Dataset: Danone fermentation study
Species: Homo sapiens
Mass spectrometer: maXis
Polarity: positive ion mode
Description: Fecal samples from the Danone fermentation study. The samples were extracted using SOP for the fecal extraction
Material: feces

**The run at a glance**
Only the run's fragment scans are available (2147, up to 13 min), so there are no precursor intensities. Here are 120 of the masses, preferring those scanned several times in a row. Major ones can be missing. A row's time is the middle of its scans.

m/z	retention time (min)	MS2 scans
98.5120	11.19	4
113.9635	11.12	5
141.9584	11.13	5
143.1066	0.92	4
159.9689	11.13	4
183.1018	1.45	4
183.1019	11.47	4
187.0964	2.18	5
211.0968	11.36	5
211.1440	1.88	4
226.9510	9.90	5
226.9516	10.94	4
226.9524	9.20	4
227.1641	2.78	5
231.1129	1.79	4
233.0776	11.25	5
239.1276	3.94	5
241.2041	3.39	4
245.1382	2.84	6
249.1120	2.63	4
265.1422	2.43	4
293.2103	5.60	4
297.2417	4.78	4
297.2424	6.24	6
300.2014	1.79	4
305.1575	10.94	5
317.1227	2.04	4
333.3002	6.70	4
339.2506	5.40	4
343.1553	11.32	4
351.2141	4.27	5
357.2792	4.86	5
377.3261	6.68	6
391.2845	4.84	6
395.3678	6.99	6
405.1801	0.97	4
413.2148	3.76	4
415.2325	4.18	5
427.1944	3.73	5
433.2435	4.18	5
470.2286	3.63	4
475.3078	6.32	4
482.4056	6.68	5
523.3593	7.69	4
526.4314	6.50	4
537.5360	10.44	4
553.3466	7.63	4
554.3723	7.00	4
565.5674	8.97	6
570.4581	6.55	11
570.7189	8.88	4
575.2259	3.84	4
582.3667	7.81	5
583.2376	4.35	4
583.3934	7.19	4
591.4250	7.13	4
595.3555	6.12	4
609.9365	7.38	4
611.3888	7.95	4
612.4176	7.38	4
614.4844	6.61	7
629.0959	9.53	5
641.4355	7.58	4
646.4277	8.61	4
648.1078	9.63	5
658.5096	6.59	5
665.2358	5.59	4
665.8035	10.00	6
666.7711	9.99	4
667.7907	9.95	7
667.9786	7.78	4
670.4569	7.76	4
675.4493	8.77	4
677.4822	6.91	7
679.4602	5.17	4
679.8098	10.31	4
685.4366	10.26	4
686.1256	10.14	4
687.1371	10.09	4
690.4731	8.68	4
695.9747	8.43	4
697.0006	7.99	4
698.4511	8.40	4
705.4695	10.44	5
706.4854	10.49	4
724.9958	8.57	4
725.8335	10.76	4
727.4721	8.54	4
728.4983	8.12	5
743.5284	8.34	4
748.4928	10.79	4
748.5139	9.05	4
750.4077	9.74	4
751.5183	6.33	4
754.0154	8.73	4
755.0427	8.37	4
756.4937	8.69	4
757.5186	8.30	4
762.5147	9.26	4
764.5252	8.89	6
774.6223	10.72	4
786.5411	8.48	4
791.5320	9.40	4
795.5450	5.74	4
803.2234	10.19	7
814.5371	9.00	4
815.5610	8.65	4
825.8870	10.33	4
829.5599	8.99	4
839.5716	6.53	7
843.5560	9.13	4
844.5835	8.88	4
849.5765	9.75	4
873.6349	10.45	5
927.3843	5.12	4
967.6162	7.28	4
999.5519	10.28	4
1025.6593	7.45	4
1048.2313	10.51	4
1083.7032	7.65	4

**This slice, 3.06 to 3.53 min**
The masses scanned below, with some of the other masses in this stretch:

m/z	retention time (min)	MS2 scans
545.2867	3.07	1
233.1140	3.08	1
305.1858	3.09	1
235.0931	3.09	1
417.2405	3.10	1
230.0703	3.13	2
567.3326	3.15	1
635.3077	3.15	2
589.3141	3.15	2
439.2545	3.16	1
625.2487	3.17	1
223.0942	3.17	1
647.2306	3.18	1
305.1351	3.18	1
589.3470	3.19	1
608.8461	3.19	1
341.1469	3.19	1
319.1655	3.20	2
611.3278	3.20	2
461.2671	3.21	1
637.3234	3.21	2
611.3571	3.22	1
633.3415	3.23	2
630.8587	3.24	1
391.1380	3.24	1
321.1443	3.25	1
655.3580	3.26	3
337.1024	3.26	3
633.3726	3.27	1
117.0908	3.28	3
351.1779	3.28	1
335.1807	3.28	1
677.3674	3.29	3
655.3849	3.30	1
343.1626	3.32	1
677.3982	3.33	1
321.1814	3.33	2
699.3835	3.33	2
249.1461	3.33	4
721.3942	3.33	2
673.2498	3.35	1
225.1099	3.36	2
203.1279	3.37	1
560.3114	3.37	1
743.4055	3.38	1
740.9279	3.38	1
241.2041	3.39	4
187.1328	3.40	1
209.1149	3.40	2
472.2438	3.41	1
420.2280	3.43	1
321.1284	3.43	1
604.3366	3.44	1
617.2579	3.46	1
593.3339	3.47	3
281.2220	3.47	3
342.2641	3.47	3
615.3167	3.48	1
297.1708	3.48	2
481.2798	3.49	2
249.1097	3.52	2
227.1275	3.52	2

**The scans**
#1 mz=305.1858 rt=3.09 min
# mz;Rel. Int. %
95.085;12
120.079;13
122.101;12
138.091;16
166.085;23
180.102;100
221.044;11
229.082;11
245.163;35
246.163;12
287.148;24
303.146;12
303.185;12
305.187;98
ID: Ion formula probably C17H25N2O3+.

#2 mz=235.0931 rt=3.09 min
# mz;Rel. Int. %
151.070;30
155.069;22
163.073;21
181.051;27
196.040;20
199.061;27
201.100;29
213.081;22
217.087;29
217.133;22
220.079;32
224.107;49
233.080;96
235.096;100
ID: Ion formula probably C11H16NaO4+. This ion alone may not settle the call.

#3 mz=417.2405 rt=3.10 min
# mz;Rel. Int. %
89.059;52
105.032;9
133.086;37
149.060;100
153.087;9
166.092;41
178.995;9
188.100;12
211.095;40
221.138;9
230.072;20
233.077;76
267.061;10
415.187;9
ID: Small ions: 133.086 C6H13O3+, 89.059 C4H9O2+. Commonly read as 133.086 (polyethylene glycol unit), 89.059 (polyethylene glycol unit), though other structures fit.

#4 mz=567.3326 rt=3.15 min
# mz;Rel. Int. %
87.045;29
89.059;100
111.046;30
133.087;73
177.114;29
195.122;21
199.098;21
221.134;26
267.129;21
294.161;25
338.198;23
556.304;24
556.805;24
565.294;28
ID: Small ions: 133.087 C6H13O3+, 89.059 C4H9O2+. Commonly read as 133.087 (polyethylene glycol unit), 89.059 (polyethylene glycol unit), though other structures fit.

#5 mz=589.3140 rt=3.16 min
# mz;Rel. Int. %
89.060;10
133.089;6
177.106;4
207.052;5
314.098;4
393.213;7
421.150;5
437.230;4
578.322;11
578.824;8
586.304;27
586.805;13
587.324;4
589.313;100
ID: Small ions: 89.060 C4H9O2+. Commonly read as 89.060 (polyethylene glycol unit), though other structures fit.

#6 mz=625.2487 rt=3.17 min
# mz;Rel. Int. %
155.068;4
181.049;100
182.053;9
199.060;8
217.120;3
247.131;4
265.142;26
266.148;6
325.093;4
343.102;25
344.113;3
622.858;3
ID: Tentatively COc1cc(C(=O)OCC2OC(OC3CC4(C)COC(C)(C3)C4(O)C=CC(C)=CC(=O)O)C(O)C(O)C2O)cc(OC)c1O or a related isomer (C30H40O14, [M+H]+).
Peaks: m/z 181.049 C9H9O4+; m/z 199.060 C9H11O5+; m/z 265.142 C15H21O4+; m/z 325.093 C15H17O8+; m/z 343.102 C15H19O9+

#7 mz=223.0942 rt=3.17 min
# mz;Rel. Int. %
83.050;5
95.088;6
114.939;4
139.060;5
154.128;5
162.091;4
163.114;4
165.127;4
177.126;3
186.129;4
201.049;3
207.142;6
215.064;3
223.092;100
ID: Ion formula probably C10H16NaO4+. This scan alone may not settle the call.

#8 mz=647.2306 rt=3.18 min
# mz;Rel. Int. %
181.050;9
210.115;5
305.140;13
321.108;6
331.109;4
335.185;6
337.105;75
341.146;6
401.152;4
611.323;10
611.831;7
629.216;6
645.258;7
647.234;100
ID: Elutes with scan 6, and together they fit one molecule, C30H40O14, as [M+H]+ there and [M+Na]+ here. So this ion is probably C30H40NaO14+.
Peaks: m/z 181.050 C9H9O4+; m/z 321.108 C18H18NaO4+; m/z 335.185 C19H27O5+; m/z 647.234 C30H40NaO14+ (precursor)

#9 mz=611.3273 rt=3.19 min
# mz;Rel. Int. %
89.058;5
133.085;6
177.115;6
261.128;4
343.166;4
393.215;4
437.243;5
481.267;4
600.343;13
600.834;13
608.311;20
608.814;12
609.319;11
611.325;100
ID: Ion formula probably C26H52NaO14+. This ion alone may not settle the call.

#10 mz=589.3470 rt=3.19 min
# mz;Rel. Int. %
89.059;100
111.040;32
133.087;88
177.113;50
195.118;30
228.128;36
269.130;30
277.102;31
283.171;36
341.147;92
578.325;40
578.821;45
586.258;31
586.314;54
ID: Small ions: 133.087 C6H13O3+, 89.059 C4H9O2+. Commonly read as 133.087 (polyethylene glycol unit), 89.059 (polyethylene glycol unit), though other structures fit.

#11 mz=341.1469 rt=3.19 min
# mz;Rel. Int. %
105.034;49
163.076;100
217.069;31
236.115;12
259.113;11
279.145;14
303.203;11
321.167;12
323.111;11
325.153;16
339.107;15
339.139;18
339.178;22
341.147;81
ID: Ion C17H22N2NaO4+, likely [M+Na]+ of C17H22N2O4; structure open. This ion alone may not settle the call.
Peaks: m/z 105.034 C7H5O+; m/z 163.076 C10H11O2+; m/z 217.069 C10H12NNaO3+•; m/z 236.115 C12H16N2O3+•; m/z 279.145 C16H20N2NaO+; m/z 341.147 C17H22N2NaO4+ (precursor)

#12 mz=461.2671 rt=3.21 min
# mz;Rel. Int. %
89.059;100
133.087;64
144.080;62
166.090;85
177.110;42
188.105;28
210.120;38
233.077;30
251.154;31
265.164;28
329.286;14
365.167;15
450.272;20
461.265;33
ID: Ion formula probably C25H37N2O6+. This scan alone may not settle the call.
Peaks: m/z 144.080 C10H10N+; m/z 233.077 C8H13N2O6+; m/z 251.154 C17H19N2+; m/z 265.164 C12H25O6+; m/z 461.265 C25H37N2O6+ (precursor)

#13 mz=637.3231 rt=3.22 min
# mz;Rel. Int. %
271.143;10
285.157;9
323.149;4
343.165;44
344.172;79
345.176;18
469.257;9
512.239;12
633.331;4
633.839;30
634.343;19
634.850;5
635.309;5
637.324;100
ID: Ion C34H45N4O8+, likely [2M+H]+ of C17H22N2O4; structure open. This ion alone may not settle the call.
Peaks: m/z 271.143 C16H19N2O2+; m/z 285.157 C14H23NO5+•; m/z 343.165 C19H23N2O4+; m/z 637.324 C34H45N4O8+ (precursor)

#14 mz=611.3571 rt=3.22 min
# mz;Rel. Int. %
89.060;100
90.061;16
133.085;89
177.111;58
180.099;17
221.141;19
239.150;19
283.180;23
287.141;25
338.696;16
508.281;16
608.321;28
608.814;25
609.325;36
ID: Ion formula probably C34H52NaO8+. This scan alone may not settle the call.

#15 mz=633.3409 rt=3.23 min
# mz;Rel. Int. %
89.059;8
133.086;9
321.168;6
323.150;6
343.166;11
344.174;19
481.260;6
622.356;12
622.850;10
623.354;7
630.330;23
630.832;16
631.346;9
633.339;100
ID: Small ions: 133.086 C6H13O3+, 89.059 C4H9O2+. Commonly read as 133.086 (polyethylene glycol unit), 89.059 (polyethylene glycol unit), though other structures fit.

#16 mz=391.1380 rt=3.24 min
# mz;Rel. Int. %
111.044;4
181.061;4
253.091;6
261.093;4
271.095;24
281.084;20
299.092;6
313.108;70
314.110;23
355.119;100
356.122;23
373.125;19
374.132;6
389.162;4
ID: Ion formula probably C20H23O8+. This scan alone may not settle the call.
Peaks: m/z 253.091 C9H17O8+; m/z 271.095 C16H15O4+; m/z 299.092 C17H15O5+; m/z 313.108 C18H17O5+; m/z 355.119 C20H19O6+

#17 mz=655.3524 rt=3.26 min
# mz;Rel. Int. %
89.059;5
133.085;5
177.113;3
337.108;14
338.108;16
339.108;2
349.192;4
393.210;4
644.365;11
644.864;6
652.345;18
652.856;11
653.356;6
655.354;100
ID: Ion formula probably C28H56NaO15+. This ion alone may not settle the call.

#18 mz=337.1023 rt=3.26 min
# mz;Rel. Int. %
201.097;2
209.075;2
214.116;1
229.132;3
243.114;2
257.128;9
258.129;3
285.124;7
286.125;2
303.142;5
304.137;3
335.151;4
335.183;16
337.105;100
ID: Ion formula probably C18H18NaO5+. This scan alone may not settle the call.

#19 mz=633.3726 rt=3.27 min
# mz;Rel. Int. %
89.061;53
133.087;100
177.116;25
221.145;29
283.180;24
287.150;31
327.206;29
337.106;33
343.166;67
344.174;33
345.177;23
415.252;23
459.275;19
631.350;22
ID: Ion formula probably C28H57O15+. This scan alone may not settle the call.

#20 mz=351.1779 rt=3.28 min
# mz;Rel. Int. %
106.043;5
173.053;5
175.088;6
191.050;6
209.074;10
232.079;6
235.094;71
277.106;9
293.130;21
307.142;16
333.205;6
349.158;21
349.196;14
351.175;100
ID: Ion formula probably C17H28NaO6+. This scan alone may not settle the call.

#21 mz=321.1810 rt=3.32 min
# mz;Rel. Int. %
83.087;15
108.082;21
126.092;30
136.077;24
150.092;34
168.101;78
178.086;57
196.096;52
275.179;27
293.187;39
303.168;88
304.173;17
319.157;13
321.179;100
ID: Ion C17H25N2O4+, likely [M+H]+ of C17H24N2O4; structure open.
Peaks: m/z 126.092 C7H12NO+; m/z 150.092 C9H12NO+; m/z 168.101 C9H14NO2+; m/z 178.086 C10H12NO2+; m/z 196.096 C10H14NO3+; m/z 293.187 C16H25N2O3+; m/z 303.168 C17H23N2O3+; m/z 321.179 C17H25N2O4+ (precursor)

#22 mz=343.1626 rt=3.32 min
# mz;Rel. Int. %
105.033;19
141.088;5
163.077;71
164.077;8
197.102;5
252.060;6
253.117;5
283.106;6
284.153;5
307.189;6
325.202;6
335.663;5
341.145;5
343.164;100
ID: Appears at about the same time as scan 21, and together they fit one molecule, C17H24N2O4, as [M+H]+ there and [M+Na]+ here. So this ion is probably C17H24N2NaO4+.

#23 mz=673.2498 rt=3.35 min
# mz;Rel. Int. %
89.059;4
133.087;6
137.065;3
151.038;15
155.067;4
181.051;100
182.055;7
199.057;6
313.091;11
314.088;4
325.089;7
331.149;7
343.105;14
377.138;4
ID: Ion formula probably C32H42NaO14+. This scan alone may not settle the call.

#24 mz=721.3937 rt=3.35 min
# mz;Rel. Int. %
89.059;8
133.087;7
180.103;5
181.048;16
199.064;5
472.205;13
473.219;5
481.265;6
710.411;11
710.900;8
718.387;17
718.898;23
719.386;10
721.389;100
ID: Small ions: 89.059 C4H9O2+. Commonly read as 89.059 (polyethylene glycol unit), though other structures fit.

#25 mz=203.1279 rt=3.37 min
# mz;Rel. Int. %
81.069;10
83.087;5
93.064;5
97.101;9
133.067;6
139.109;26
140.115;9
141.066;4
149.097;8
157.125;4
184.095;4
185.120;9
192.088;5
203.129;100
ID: Small ions: 97.101 C7H13+, 81.069 C6H9+.

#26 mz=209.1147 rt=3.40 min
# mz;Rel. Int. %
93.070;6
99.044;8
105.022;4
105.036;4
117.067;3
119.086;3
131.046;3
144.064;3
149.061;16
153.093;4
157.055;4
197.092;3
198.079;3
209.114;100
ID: Ion formula probably C10H18NaO3+. This scan alone may not settle the call.

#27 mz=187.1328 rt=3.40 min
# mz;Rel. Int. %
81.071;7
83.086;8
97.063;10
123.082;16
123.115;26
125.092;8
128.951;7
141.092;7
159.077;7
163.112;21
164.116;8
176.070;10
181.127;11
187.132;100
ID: Ion formula probably C10H19O3+.

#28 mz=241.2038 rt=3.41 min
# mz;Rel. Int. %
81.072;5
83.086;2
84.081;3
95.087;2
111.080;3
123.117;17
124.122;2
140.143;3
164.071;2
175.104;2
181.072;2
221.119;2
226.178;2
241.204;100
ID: Small ions: 84.081 C5H10N+. Commonly read as 84.081 (lysine or pipecolate immonium), though other structures fit.

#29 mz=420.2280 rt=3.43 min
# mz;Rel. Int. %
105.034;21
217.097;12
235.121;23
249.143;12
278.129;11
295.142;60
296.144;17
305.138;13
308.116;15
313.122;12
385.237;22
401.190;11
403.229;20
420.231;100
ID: Not annotated.

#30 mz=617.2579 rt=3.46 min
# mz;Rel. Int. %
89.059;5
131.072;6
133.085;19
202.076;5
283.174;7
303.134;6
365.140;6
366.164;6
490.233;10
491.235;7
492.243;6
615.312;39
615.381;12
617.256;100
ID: Ion formula probably C30H42NaO12+. This scan alone may not settle the call.

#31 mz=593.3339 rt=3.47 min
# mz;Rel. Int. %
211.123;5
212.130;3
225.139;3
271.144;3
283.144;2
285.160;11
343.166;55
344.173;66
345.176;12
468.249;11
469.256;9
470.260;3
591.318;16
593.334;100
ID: Ion C33H45N4O6+, likely [M+H]+ of C33H44N4O6; structure open.
Peaks: m/z 211.123 C14H15N2+; m/z 225.139 C15H17N2+; m/z 271.144 C16H19N2O2+; m/z 285.160 C17H21N2O2+; m/z 343.166 C19H23N2O4+; m/z 344.173 C19H24N2O4+•; m/z 468.249 C26H34N3O5+; m/z 469.256 C28H37O6+; m/z 593.334 C33H45N4O6+ (precursor)
Structure candidates for C33H44N4O6 [M+H]+, most likely first: CCC1=C(C)C(=O)NC1CC1=NC(=Cc2[nH]c(CC3NC(=O)C(CC)C3C)c(C)c2CCC(=O)O)C(CCC(=O)O)=C1C (in silico) 0.12; CCC=C(C)C(Cc1[nH]c(C=C2N=C(CC3NC(=O)C(C)=C3CC)C(C)=C2CCC(=O)O)c(CCC(=O)O)c1C)NC=O 0.04; not listed 0.84

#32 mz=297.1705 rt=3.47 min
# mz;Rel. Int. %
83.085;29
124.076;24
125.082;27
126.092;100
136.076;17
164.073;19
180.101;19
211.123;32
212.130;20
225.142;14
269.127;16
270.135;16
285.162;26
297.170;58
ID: Formula candidates: C17H21N4O+, score 0.57. The first would be C17H20N4O as [M+H]+. If C17H21N4O+: fragments: 211.123 C14H15N2+, 136.076 C8H10NO+, 126.092 C7H12NO+, 125.082 C5H9N4+, 124.076 C7H10NO+, 83.085 C6H11+.

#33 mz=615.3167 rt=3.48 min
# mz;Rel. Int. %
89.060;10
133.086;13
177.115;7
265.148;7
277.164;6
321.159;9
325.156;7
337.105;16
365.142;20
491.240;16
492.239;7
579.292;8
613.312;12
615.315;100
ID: Elutes with scan 31, and together they fit one molecule, C33H44N4O6, as [M+H]+ there and [M+Na]+ here. So this ion is probably C33H44N4NaO6+.
Peaks: m/z 365.142 C14H22N4NaO6+; m/z 492.239 C29H34NO6+
Structure candidates for C33H44N4O6 [M+Na]+, most likely first: Urobilinogen, CCC1=C(C)C(Cc2[nH]c(Cc3[nH]c(CC4NC(=O)C(C)=C4CC)c(C)c3CCC(=O)O)c(CCC(=O)O)c2C)NC1=O 0.30; not listed 0.70

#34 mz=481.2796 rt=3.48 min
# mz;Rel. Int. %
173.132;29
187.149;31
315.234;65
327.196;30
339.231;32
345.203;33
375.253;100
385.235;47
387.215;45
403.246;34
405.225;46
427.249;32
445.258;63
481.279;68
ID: Ion C26H41O8+, likely [M+H]+ of C26H40O8; structure open.
Peaks: m/z 173.132 C13H17+; m/z 187.149 C14H19+; m/z 339.231 C23H31O2+; m/z 375.253 C23H35O4+; m/z 385.235 C24H33O4+; m/z 387.215 C23H31O5+; m/z 403.246 C24H35O5+; m/z 405.225 C23H33O6+; m/z 427.249 C26H35O5+; m/z 445.258 C26H37O6+; m/z 481.279 C26H41O8+ (precursor)

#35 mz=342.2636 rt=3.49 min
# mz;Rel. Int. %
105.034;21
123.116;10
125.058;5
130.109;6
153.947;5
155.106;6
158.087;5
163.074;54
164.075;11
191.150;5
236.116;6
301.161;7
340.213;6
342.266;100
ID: Ion formula probably C19H36NO4+. This ion alone may not settle the call.

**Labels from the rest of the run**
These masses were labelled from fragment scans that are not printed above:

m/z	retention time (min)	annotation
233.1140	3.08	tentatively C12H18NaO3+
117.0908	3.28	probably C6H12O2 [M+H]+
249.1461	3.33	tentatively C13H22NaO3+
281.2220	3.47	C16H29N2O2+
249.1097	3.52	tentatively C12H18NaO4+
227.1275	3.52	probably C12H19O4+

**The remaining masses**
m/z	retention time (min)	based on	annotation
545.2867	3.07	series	likely a PEG-type polymer or detergent, one of a series 44.026 Da apart in neutral mass
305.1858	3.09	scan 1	tentatively C17H25N2O3+
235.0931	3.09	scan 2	tentatively C11H16NaO4+
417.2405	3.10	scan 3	not assigned
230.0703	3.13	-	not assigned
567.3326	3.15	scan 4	not assigned
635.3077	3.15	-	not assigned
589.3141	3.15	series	likely a PEG-type polymer or detergent, one of a series 44.026 Da apart in neutral mass
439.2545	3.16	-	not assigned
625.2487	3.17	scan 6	tentatively COc1cc(C(=O)OCC2OC(OC3CC4(C)COC(C)(C3)C4(O)C=CC(C)=CC(=O)O)C(O)C(O)C2O)cc(OC)c1O or an isomer, C30H40O14 [M+H]+
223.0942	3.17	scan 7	tentatively C10H16NaO4+
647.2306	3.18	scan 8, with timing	probably [M+Na]+ of the molecule that gives 625.2487 (C30H40O14)
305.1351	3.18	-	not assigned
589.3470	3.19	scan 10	not assigned
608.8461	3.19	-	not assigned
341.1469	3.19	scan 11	probably C17H22N2O4 [M+Na]+
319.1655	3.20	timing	probably [M+H]+ of the molecule that gives 341.1469 (C17H22N2O4)
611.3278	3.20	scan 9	tentatively C26H52NaO14+
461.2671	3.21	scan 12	tentatively C25H37N2O6+
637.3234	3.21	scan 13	probably C17H22N2O4 [2M+H]+
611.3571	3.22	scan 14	tentatively C34H52NaO8+
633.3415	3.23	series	likely a PEG-type polymer or detergent, one of a series 44.026 Da apart in neutral mass
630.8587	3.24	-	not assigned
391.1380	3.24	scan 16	tentatively C20H23O8+
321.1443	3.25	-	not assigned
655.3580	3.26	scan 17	tentatively C28H56NaO15+
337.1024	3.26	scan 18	tentatively C18H18NaO5+
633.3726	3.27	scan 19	tentatively C28H57O15+
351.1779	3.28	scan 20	tentatively C17H28NaO6+
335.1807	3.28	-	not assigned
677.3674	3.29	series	likely a PEG-type polymer or detergent, one of a series 44.026 Da apart in neutral mass
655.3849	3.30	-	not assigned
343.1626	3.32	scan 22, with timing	probably [M+Na]+ of the molecule that gives 321.1814 (C17H24N2O4)
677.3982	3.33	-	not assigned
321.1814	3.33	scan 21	probably C17H24N2O4 [M+H]+
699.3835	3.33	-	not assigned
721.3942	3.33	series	likely a PEG-type polymer or detergent, one of a series 44.026 Da apart in neutral mass
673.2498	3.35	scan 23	tentatively C32H42NaO14+
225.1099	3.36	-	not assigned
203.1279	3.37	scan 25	not assigned
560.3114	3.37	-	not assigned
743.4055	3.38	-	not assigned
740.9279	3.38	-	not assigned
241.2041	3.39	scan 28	not assigned
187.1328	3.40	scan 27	tentatively C10H19O3+
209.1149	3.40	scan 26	tentatively C10H18NaO3+
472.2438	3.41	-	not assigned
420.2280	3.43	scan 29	not assigned
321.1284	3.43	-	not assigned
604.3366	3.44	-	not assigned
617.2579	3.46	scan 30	tentatively C30H42NaO12+
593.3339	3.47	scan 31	probably C33H44N4O6 [M+H]+
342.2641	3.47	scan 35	tentatively C19H36NO4+
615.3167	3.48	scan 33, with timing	probably [M+Na]+ of the molecule that gives 593.3339 (C33H44N4O6)
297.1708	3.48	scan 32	not assigned
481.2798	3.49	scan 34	probably C26H40O8 [M+H]+

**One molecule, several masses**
- At 3.17 min, 2 masses probably come from one molecule, tentatively COc1cc(C(=O)OCC2OC(OC3CC4(C)COC(C)(C3)C4(O)C=CC(C)=CC(=O)O)C(O)C(O)C2O)cc(OC)c1O or an isomer (C30H40O14): 625.2487 [M+H]+ and 647.2306 [M+Na]+.
- At 3.19 min, 2 masses probably come from one molecule, C17H22N2O4: 341.1469 [M+Na]+ and 319.1655 [M+H]+.
- At 3.33 min, 2 masses probably come from one molecule, C17H24N2O4: 321.1814 [M+H]+ and 343.1626 [M+Na]+.
- At 3.47 min, 2 masses probably come from one molecule, C33H44N4O6: 593.3339 [M+H]+ and 615.3167 [M+Na]+.